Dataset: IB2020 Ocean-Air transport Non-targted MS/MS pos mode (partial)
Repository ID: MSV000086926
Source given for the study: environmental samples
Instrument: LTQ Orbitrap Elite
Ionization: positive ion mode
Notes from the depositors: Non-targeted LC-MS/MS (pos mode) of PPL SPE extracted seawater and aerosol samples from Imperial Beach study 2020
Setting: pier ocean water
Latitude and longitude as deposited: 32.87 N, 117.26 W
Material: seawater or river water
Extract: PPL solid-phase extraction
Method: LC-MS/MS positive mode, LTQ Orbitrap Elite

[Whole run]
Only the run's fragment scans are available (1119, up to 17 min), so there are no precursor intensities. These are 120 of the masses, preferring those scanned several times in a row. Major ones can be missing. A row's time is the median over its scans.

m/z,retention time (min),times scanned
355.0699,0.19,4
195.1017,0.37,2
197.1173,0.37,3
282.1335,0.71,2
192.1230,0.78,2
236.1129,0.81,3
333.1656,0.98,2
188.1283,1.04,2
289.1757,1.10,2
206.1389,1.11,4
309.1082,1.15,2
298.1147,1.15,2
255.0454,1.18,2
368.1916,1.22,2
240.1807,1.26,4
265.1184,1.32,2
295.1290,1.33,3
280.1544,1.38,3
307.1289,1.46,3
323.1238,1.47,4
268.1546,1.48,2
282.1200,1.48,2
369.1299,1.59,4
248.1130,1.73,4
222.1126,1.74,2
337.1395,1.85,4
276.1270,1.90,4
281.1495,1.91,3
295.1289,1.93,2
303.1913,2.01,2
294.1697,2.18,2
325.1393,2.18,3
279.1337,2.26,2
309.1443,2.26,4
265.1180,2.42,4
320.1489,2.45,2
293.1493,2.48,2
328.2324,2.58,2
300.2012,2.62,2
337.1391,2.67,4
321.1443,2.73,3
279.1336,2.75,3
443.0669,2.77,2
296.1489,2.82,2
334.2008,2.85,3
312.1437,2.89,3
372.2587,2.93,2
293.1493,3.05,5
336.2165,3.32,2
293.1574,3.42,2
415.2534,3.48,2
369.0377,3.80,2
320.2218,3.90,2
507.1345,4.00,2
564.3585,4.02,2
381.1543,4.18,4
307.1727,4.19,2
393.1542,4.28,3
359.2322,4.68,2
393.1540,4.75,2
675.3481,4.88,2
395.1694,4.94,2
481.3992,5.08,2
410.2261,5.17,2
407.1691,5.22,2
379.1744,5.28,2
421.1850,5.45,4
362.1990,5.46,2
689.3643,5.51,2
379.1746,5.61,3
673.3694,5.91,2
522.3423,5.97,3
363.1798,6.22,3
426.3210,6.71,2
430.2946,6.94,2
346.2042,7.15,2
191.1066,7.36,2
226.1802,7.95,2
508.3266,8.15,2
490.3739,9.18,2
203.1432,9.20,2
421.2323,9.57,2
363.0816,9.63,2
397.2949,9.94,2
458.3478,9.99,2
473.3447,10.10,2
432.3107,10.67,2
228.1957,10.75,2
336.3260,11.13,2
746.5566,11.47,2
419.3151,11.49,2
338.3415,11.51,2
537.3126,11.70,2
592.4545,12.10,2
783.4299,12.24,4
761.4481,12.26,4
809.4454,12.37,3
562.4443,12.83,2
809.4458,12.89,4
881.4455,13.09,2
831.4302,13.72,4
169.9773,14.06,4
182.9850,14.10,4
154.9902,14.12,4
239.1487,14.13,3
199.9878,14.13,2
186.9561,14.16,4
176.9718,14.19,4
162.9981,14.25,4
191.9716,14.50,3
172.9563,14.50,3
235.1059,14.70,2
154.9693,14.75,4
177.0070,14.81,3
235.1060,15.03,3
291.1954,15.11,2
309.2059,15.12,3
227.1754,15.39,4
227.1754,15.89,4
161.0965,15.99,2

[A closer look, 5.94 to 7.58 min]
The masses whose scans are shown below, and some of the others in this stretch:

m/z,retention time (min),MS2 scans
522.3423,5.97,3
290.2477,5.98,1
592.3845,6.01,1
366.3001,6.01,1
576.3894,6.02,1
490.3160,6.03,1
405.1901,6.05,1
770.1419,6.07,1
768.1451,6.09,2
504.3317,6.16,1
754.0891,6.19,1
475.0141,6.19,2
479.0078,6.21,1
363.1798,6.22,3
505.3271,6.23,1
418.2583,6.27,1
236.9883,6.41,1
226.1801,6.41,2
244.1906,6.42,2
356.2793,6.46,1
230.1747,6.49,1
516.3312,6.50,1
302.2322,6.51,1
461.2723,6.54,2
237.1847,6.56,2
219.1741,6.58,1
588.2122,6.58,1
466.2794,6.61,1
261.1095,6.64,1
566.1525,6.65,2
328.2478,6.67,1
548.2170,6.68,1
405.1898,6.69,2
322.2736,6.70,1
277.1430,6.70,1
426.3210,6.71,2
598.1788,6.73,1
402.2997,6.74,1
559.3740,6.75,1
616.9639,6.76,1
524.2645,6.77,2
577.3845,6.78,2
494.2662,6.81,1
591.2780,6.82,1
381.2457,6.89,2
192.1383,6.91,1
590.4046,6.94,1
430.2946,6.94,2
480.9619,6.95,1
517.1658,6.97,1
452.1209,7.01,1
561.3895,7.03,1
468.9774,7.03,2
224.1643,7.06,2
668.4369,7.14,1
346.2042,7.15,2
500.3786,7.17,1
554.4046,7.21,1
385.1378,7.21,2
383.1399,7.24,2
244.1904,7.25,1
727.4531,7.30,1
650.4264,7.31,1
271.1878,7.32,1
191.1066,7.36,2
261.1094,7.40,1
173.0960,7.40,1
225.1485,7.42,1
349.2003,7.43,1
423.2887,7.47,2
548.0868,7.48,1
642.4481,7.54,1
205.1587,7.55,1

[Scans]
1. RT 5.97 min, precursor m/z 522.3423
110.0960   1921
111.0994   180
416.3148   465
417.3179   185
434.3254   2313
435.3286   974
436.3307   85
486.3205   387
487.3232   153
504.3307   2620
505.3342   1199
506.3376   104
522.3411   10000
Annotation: Ion formula probably C29H48NO7+. Estimated probability 0.70.
Peak assignments:
- 110.0960 C7H12N+
- 416.3148 C26H42NO3+
- 434.3254 C26H44NO4+
- 486.3205 C29H44NO5+
- 504.3307 C29H46NO6+
- 522.3411 C29H48NO7+ precursor

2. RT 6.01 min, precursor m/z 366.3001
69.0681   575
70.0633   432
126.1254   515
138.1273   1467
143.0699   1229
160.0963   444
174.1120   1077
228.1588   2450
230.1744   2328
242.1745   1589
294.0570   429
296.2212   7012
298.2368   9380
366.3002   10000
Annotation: Composition C22H40NO3+; not identified further. Estimated probability 0.95.
Peak assignments:
- 138.1273 C9H16N+
- 143.0699 C7H11O3+
- 160.0963 C7H14NO3+
- 174.1120 C8H16NO3+
- 228.1588 C12H22NO3+
- 230.1744 C12H24NO3+
- 242.1745 C13H24NO3+
- 296.2212 C17H30NO3+
- 298.2368 C17H32NO3+
- 366.3002 C22H40NO3+ precursor

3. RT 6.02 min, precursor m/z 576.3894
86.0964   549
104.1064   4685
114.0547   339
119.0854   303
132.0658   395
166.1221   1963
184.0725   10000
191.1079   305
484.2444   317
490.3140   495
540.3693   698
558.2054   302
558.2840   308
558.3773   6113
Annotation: Formula only (level 4): ion C33H54NO7+; adduct uncertain.
Peak assignments:
- 86.0964 C5H12N+
- 104.1064 C5H14NO+
- 166.1221 C10H16NO+
- 490.3140 C28H44NO6+
- 558.3773 C33H52NO6+

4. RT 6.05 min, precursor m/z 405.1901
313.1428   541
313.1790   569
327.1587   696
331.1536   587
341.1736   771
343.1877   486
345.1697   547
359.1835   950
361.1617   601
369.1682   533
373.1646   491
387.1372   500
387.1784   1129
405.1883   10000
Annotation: Likely formula C22H28O7 ([M+H]+, ion C22H29O7+). Estimated probability 0.90. Class: Prenol lipids.
Peak assignments:
- 313.1428 C19H21O4+
- 313.1790 C20H25O3+
- 327.1587 C20H23O4+
- 331.1536 C19H23O5+
- 341.1736 C21H25O4+
- 343.1877 C21H27O4+
- 359.1835 C21H27O5+
- 361.1617 C20H25O6+
- 369.1682 C22H25O5+
- 387.1784 C22H27O6+
- 405.1883 C22H29O7+ precursor

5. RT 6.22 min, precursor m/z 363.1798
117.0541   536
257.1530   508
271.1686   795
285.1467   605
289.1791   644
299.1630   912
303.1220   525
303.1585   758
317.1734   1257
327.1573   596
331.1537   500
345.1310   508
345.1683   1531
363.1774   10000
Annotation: Likely formula C20H26O6 ([M+H]+, ion C20H27O6+). Estimated probability 0.95.
Peak assignments:
- 117.0541 C5H9O3+
- 257.1530 C17H21O2+
- 271.1686 C18H23O2+
- 285.1467 C18H21O3+
- 289.1791 C18H25O3+
- 299.1630 C19H23O3+
- 303.1220 C17H19O5+
- 303.1585 C18H23O4+
- 317.1734 C19H25O4+
- 327.1573 C20H23O4+
- 331.1537 C19H23O5+
- 345.1683 C20H25O5+
- 363.1774 C20H27O6+ precursor

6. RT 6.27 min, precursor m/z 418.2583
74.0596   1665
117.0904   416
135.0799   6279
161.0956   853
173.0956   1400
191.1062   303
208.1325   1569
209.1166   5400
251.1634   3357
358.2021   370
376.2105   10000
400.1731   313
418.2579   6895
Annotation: Likely formula C24H35NO5 ([M+H]+, ion C24H36NO5+). Estimated probability 0.99. Class: Benzene and substituted derivatives.
Candidates for C24H35NO5 [M+H]+, with the chance of each:
- 14% CC(C)OCC(O)COc1ccc(C(C)(C)c2ccc(OCC(O)CN)cc2)cc1 (in silico)
- 86% not listed
Peak assignments:
- 74.0596 C3H8NO+
- 117.0904 C6H13O2+
- 135.0799 C9H11O+
- 161.0956 C11H13O+
- 173.0956 C12H13O+
- 208.1325 C12H18NO2+
- 209.1166 C12H17O3+
- 251.1634 C15H23O3+
- 376.2105 C21H30NO5+
- 418.2579 C24H36NO5+ precursor

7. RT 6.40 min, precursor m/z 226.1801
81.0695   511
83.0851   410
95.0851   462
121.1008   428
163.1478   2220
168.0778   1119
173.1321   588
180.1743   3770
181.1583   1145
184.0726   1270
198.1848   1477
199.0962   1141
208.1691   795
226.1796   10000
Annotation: Level 4: C13H24NO2+.
Peak assignments:
- 81.0695 C6H9+
- 83.0851 C6H11+
- 95.0851 C7H11+
- 121.1008 C9H13+
- 163.1478 C12H19+
- 173.1321 C13H17+
- 180.1743 C12H22N+
- 181.1583 C12H21O+
- 198.1848 C12H24NO+
- 208.1691 C13H22NO+
- 226.1796 C13H24NO2+ precursor

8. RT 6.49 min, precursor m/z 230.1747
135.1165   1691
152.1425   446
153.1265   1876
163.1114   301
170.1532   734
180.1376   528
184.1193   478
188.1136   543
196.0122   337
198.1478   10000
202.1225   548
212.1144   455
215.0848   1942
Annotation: Composition C12H24NO3+; not identified further. Estimated probability 0.99.
Peak assignments:
- 135.1165 C10H15+
- 152.1425 C10H18N+
- 153.1265 C10H17O+
- 170.1532 C10H20NO+
- 180.1376 C11H18NO+
- 198.1478 C11H20NO2+

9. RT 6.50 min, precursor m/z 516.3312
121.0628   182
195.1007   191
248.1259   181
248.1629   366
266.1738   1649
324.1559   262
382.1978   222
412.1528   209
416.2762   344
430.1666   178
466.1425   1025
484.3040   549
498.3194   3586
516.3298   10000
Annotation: Ion formula probably C30H46NO6+. Estimated probability 0.78.
Peak assignments:
- 195.1007 C11H15O3+
- 248.1629 C15H22NO2+
- 266.1738 C15H24NO3+
- 416.2762 C25H38NO4+
- 484.3040 C29H42NO5+
- 498.3194 C30H44NO5+
- 516.3298 C30H46NO6+ precursor

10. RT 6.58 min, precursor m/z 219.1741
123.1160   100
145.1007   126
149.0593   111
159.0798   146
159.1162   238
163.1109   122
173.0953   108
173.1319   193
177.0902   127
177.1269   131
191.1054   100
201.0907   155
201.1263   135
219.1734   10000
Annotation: Composition C15H23O+; not identified further. Estimated probability 1.00.
Peak assignments:
- 123.1160 C9H15+
- 145.1007 C11H13+
- 159.1162 C12H15+
- 163.1109 C11H15O+
- 173.1319 C13H17+
- 177.1269 C12H17O+
- 219.1734 C15H23O+ precursor

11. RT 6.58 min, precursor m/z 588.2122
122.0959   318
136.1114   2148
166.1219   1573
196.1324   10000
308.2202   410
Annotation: Precursor ion composition C22H38NO17+; no structure assigned.
Peak assignments:
- 136.1114 C9H14N+
- 166.1219 C10H16NO+
- 196.1324 C11H18NO2+
- 308.2202 C18H30NO3+

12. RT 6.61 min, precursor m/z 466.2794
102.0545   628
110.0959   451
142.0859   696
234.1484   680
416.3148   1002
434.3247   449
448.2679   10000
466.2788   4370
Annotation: Ion formula probably C25H40NO7+. Estimated probability 0.70.
Peak assignments:
- 102.0545 C4H8NO2+
- 110.0959 C7H12N+
- 142.0859 C7H12NO2+
- 234.1484 C14H20NO2+
- 448.2679 C25H38NO6+
- 466.2788 C25H40NO7+ precursor

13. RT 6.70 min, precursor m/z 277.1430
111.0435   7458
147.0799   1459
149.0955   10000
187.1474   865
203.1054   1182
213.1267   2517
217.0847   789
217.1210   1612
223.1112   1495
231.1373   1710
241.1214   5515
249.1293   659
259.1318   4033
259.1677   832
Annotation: Composition C16H21O4+; not identified further. Estimated probability 0.99.
Peak assignments:
- 111.0435 C6H7O2+
- 147.0799 C10H11O+
- 149.0955 C10H13O+
- 187.1474 C14H19+
- 203.1054 C13H15O2+
- 213.1267 C15H17O+
- 217.0847 C13H13O3+
- 217.1210 C14H17O2+
- 223.1112 C16H15O+
- 231.1373 C15H19O2+
- 241.1214 C16H17O2+
- 259.1318 C16H19O3+

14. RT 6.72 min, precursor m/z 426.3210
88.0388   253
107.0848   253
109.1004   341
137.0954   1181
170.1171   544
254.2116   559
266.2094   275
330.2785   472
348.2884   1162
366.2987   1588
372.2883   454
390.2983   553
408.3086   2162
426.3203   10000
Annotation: Likely formula C24H43NO5 ([M+H]+, ion C24H44NO5+). Estimated probability 0.75.
Peak assignments:
- 88.0388 C3H6NO2+
- 107.0848 C8H11+
- 109.1004 C8H13+
- 137.0954 C9H13O+
- 170.1171 C9H16NO2+
- 266.2094 C16H28NO2+
- 330.2785 C22H36NO+
- 348.2884 C22H38NO2+
- 366.2987 C22H40NO3+
- 372.2883 C24H38NO2+
- 390.2983 C24H40NO3+
- 408.3086 C24H42NO4+
- 426.3203 C24H44NO5+ precursor

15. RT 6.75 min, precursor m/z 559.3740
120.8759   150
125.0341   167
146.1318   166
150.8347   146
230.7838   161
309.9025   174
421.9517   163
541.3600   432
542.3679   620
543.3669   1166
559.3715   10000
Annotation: Ion formula probably C32H51N2O6+. This scan alone may not settle the call.

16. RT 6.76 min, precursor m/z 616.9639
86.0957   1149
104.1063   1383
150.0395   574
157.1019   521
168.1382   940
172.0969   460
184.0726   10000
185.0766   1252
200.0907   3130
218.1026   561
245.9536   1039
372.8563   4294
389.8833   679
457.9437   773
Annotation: Fragments with one fitting formula: 104.1063 C5H14NO+, 86.0957 C5H12N+. Formula: undetermined. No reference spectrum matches.

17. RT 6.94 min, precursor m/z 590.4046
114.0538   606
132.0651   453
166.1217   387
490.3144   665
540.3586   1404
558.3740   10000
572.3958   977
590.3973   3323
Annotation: Composition C34H56NO7+; not identified further.

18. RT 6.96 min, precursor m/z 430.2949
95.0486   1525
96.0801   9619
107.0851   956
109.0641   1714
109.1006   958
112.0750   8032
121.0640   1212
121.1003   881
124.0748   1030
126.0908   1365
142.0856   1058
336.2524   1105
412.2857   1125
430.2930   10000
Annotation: Composition C26H40NO4+; not identified further. Estimated probability 1.00.
Peak assignments:
- 95.0486 C6H7O+
- 96.0801 C6H10N+
- 107.0851 C8H11+
- 109.0641 C7H9O+
- 109.1006 C8H13+
- 112.0750 C6H10NO+
- 121.0640 C8H9O+
- 121.1003 C9H13+
- 124.0748 C7H10NO+
- 126.0908 C7H12NO+
- 142.0856 C7H12NO2+
- 336.2524 C20H34NO3+
- 430.2930 C26H40NO4+ precursor

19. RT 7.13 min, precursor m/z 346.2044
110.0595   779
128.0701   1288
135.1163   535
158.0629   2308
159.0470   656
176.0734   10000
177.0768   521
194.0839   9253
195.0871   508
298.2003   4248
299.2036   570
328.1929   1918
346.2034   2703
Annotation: Ion formula probably C17H32NO4S+. Estimated probability 0.87.
Peak assignments:
- 110.0595 C6H8NO+
- 128.0701 C6H10NO2+
- 135.1163 C10H15+
- 158.0629 C7H12NOS+
- 159.0470 C7H11O2S+
- 176.0734 C7H14NO2S+
- 194.0839 C7H16NO3S+
- 298.2003 C16H28NO4+
- 328.1929 C17H30NO3S+
- 346.2034 C17H32NO4S+ precursor

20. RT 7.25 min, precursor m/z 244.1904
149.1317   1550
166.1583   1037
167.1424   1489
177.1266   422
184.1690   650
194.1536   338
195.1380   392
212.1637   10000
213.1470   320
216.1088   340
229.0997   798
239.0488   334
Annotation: Likely formula C13H25NO3 ([M+H]+, ion C13H26NO3+). Estimated probability 0.87.
Peak assignments:
- 149.1317 C11H17+
- 166.1583 C11H20N+
- 167.1424 C11H19O+
- 177.1266 C12H17O+
- 184.1690 C11H22NO+
- 212.1637 C12H22NO2+

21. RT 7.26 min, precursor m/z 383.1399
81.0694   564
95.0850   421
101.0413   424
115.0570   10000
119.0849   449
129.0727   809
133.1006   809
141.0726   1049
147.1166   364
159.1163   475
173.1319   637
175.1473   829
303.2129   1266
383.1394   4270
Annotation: Fragments with one fitting formula: 173.1319 C13H17+, 133.1006 C10H13+, 81.0694 C6H9+. Formula: undetermined. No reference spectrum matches.

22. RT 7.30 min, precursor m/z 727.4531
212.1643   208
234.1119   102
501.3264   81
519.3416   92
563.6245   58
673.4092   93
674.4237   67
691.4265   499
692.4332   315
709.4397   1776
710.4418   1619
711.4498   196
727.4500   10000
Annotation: Likely formula C41H62N2O9 ([M+H]+, ion C41H63N2O9+). Estimated probability 0.76.
Peak assignments:
- 212.1643 C12H22NO2+
- 234.1119 C13H16NO3+
- 519.3416 C29H47N2O6+
- 691.4265 C41H59N2O7+
- 709.4397 C41H61N2O8+
- 727.4500 C41H63N2O9+ precursor

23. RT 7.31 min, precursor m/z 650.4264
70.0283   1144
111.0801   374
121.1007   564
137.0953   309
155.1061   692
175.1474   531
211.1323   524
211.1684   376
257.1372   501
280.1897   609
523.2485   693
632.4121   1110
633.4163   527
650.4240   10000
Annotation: Ion formula probably C36H60NO9+. Estimated probability 0.61.
Peak assignments:
- 70.0283 C3H4NO+
- 111.0801 C7H11O+
- 121.1007 C9H13+
- 137.0953 C9H13O+
- 155.1061 C9H15O2+
- 175.1474 C13H19+
- 211.1323 C12H19O3+
- 211.1684 C13H23O2+
- 257.1372 C13H21O5+
- 280.1897 C16H26NO3+
- 632.4121 C36H58NO8+
- 650.4240 C36H60NO9+ precursor

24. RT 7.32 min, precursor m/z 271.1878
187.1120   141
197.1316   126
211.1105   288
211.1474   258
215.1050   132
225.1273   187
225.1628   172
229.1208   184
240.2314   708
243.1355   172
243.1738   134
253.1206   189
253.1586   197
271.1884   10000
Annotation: Formula: undetermined. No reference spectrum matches.

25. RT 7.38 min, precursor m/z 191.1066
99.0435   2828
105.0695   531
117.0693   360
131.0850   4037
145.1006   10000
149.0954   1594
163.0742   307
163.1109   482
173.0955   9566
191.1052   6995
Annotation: Composition C12H15O2+; not identified further. Estimated probability 1.00.
Peak assignments:
- 99.0435 C5H7O2+
- 105.0695 C8H9+
- 131.0850 C10H11+
- 145.1006 C11H13+
- 149.0954 C10H13O+
- 163.1109 C11H15O+
- 173.0955 C12H13O+
- 191.1052 C12H15O2+ precursor

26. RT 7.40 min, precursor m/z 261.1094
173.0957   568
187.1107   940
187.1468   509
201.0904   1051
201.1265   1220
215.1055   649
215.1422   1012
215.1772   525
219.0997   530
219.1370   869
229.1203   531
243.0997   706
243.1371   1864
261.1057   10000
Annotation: Ion formula probably C13H18NaO4+. The call may need more than this one scan.

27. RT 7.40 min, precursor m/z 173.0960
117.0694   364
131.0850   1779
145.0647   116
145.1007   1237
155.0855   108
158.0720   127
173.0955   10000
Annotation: Composition C12H13O+; not identified further. Estimated probability 1.00.
Peak assignments:
- 117.0694 C9H9+
- 131.0850 C10H11+
- 145.0647 C10H9O+
- 145.1007 C11H13+
- 155.0855 C12H11+
- 173.0955 C12H13O+ precursor

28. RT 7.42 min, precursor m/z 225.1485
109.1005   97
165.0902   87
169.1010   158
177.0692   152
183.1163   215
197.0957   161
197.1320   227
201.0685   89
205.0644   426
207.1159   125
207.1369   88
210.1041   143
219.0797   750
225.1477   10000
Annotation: Composition C13H21O3+; not identified further. This scan alone may not settle the call.

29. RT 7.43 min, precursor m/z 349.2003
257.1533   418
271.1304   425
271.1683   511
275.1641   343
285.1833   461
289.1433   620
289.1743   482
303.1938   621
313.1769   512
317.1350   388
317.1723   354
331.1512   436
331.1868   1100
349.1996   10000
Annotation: Composition C20H29O5+; not identified further. Estimated probability 0.99.
Peak assignments:
- 257.1533 C17H21O2+
- 271.1683 C18H23O2+
- 285.1833 C19H25O2+
- 289.1433 C17H21O4+
- 303.1938 C19H27O3+
- 317.1723 C19H25O4+
- 349.1996 C20H29O5+ precursor

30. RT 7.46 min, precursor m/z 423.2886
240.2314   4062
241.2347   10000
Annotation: Ion formula probably C20H43N2O5S+. Much of the strong signal is not assigned to this ion.

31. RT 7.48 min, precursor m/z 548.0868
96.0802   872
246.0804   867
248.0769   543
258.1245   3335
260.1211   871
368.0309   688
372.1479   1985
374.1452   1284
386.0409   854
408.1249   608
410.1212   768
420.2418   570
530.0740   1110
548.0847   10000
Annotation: Neutral losses: H2O to 530.0740. Fragments with one fitting formula: 96.0802 C6H10N+. Formula: undetermined. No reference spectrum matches.

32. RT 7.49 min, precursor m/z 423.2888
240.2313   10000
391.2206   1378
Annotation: [M+H]+ of C20H42N2O5S; probably CCCCCCCCCCCC(=O)NCCC[N+](C)(C)CC(O)CS(=O)(=O)[O-] or a near isomer. Estimated probability 0.73. Class: Fatty Acyls.
Peak assignments:
- 240.2313 C15H30NO+

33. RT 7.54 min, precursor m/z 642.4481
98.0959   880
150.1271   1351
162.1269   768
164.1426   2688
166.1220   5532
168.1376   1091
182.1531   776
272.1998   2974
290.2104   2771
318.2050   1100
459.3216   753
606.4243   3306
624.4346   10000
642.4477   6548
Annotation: Ion formula probably C37H60N3O6+. Estimated probability 0.80.
Peak assignments:
- 98.0959 C6H12N+
- 150.1271 C10H16N+
- 162.1269 C11H16N+
- 164.1426 C11H18N+
- 166.1220 C10H16NO+
- 168.1376 C10H18NO+
- 182.1531 C11H20NO+
- 272.1998 C18H26NO+
- 290.2104 C18H28NO2+
- 318.2050 C19H28NO3+
- 606.4243 C37H56N3O4+
- 624.4346 C37H58N3O5+
- 642.4477 C37H60N3O6+ precursor

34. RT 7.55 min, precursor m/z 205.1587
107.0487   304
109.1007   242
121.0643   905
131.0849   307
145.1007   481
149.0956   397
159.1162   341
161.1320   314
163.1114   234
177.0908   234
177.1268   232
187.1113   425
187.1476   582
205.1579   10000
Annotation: Composition C14H21O+; not identified further. Estimated probability 1.00.
Peak assignments:
- 107.0487 C7H7O+
- 109.1007 C8H13+
- 121.0643 C8H9O+
- 131.0849 C10H11+
- 145.1007 C11H13+
- 149.0956 C10H13O+
- 159.1162 C12H15+
- 161.1320 C12H17+
- 163.1114 C11H15O+
- 177.1268 C12H17O+
- 187.1476 C14H19+
- 205.1579 C14H21O+ precursor

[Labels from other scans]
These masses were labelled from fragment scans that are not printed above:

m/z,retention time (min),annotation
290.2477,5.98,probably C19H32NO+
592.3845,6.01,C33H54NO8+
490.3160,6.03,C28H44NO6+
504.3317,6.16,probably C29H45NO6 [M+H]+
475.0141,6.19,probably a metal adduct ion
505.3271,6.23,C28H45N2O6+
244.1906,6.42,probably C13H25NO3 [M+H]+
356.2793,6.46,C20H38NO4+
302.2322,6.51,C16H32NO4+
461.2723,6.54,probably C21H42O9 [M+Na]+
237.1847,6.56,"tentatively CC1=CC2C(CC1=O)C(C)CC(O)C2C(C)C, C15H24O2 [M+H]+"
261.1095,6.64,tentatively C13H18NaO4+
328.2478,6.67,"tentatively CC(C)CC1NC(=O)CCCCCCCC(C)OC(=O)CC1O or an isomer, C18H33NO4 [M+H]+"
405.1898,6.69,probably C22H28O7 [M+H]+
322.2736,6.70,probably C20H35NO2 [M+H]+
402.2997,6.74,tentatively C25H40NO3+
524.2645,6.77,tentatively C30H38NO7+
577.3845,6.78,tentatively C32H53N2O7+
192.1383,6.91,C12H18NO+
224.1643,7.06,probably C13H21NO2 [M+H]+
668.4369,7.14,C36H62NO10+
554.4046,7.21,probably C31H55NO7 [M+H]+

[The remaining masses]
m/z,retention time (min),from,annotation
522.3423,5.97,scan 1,tentatively C29H48NO7+
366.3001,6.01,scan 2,C22H40NO3+
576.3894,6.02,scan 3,C33H54NO7+
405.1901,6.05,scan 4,probably C22H28O7 [M+H]+
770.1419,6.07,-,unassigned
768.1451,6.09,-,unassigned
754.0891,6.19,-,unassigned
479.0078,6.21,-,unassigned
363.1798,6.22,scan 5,probably C20H26O6 [M+H]+
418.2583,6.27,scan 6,probably C24H35NO5 [M+H]+
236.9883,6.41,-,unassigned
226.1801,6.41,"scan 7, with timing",probably [M+H-H2O]+ of the molecule that gives 244.1906 (C13H25NO3)
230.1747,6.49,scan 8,C12H24NO3+
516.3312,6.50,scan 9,tentatively C30H46NO6+
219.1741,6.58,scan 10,C15H23O+
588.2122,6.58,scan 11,C22H38NO17+
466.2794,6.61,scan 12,tentatively C25H40NO7+
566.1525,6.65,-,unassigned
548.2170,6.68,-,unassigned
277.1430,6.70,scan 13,C16H21O4+
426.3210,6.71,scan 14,probably C24H43NO5 [M+H]+
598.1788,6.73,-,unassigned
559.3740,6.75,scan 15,tentatively C32H51N2O6+
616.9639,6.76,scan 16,unassigned
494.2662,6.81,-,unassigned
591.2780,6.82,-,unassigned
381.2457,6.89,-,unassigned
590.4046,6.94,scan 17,probably C34H56NO7+
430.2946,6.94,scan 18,C26H40NO4+
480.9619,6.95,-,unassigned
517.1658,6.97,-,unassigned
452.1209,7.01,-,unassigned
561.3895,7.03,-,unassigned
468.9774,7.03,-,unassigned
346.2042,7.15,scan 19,tentatively C17H32NO4S+
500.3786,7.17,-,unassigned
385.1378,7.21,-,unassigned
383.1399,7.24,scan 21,unassigned
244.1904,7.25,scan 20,probably C13H25NO3 [M+H]+
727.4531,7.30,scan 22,probably C41H62N2O9 [M+H]+
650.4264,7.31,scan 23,tentatively C36H60NO9+
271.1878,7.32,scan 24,unassigned
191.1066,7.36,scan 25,C12H15O2+
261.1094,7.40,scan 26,tentatively C13H18NaO4+
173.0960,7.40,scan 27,C12H13O+
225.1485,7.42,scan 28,probably C13H21O3+
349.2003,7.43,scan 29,C20H29O5+
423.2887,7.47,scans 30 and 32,"likely CCCCCCCCCCCC(=O)NCCC[N+](C)(C)CC(O)CS(=O)(=O)[O-] or an isomer, C20H42N2O5S [M+H]+, usually a lab contaminant"
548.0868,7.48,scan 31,unassigned
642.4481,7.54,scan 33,tentatively C37H60N3O6+
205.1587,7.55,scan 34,C14H21O+

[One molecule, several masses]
- At 6.42 min, 2 masses probably come from one molecule, C13H25NO3: 244.1906 [M+H]+ and 226.1801 [M+H-H2O]+.